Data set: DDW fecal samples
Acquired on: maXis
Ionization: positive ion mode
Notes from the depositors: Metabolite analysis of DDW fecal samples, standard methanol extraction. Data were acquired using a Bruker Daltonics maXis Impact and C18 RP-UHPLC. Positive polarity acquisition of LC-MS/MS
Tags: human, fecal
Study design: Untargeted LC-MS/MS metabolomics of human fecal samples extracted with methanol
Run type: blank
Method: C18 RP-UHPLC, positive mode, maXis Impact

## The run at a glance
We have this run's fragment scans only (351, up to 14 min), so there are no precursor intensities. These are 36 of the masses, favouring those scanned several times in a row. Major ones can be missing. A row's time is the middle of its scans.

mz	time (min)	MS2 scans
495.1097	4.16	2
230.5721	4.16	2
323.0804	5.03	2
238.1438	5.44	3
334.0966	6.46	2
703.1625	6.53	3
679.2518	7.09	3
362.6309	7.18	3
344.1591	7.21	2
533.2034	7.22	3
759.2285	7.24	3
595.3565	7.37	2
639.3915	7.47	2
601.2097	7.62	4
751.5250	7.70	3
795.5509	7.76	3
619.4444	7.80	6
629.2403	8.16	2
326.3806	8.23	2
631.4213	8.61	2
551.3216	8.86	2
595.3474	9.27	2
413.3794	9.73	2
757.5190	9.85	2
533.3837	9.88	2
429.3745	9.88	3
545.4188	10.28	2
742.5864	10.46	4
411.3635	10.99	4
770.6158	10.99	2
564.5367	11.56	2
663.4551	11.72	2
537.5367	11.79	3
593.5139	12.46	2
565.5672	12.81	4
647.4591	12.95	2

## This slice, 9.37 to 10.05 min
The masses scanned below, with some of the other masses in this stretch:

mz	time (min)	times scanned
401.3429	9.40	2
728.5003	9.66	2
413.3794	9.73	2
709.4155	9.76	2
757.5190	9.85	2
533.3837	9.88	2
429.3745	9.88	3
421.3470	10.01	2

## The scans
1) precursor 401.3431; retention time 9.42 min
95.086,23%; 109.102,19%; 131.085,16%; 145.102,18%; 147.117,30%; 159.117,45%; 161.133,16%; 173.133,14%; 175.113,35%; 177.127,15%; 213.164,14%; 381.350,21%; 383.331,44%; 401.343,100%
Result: Ion C27H45O2+, likely [M+H]+ of C27H44O2; structure open.
Peak assignments: 95.086 C7H11+; 109.102 C8H13+; 131.085 C10H11+; 145.102 C11H13+; 147.117 C11H15+; 159.117 C12H15+; 161.133 C12H17+; 173.133 C13H17+; 177.127 C12H17O+; 213.164 C16H21+; 383.331 C27H43O+ loss of H2O; 401.343 C27H45O2+ (precursor)

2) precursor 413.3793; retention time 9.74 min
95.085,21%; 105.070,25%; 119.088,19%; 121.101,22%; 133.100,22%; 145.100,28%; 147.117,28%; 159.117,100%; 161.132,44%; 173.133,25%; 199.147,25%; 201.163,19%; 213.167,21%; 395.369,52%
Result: Composition C29H49O+; not identified further. Class: Steroids and steroid derivatives.
Peak assignments: 95.085 C7H11+; 105.070 C8H9+; 121.101 C9H13+; 133.100 C10H13+; 145.100 C11H13+; 147.117 C11H15+; 159.117 C12H15+; 161.132 C12H17+; 173.133 C13H17+; 199.147 C15H19+; 201.163 C15H21+; 395.369 C29H47+ loss of H2O

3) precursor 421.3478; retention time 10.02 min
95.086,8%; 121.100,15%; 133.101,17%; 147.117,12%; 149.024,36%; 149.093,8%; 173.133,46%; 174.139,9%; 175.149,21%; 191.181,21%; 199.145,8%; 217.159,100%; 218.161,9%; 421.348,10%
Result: Composition C30H45O+; not identified further.
Peak assignments: 95.086 C7H11+; 121.100 C9H13+; 133.101 C10H13+; 147.117 C11H15+; 173.133 C13H17+; 175.149 C13H19+; 191.181 C14H23+; 217.159 C15H21O+; 421.348 C30H45O+ (precursor)

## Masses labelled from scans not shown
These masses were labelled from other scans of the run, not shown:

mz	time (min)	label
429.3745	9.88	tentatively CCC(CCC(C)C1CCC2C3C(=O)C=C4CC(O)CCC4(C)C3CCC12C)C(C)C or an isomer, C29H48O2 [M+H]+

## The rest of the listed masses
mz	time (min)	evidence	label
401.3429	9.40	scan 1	probably C27H44O2 [M+H]+
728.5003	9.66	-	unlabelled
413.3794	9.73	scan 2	C29H49O+
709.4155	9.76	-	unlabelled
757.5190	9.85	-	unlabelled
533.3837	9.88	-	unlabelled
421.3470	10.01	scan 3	C30H45O+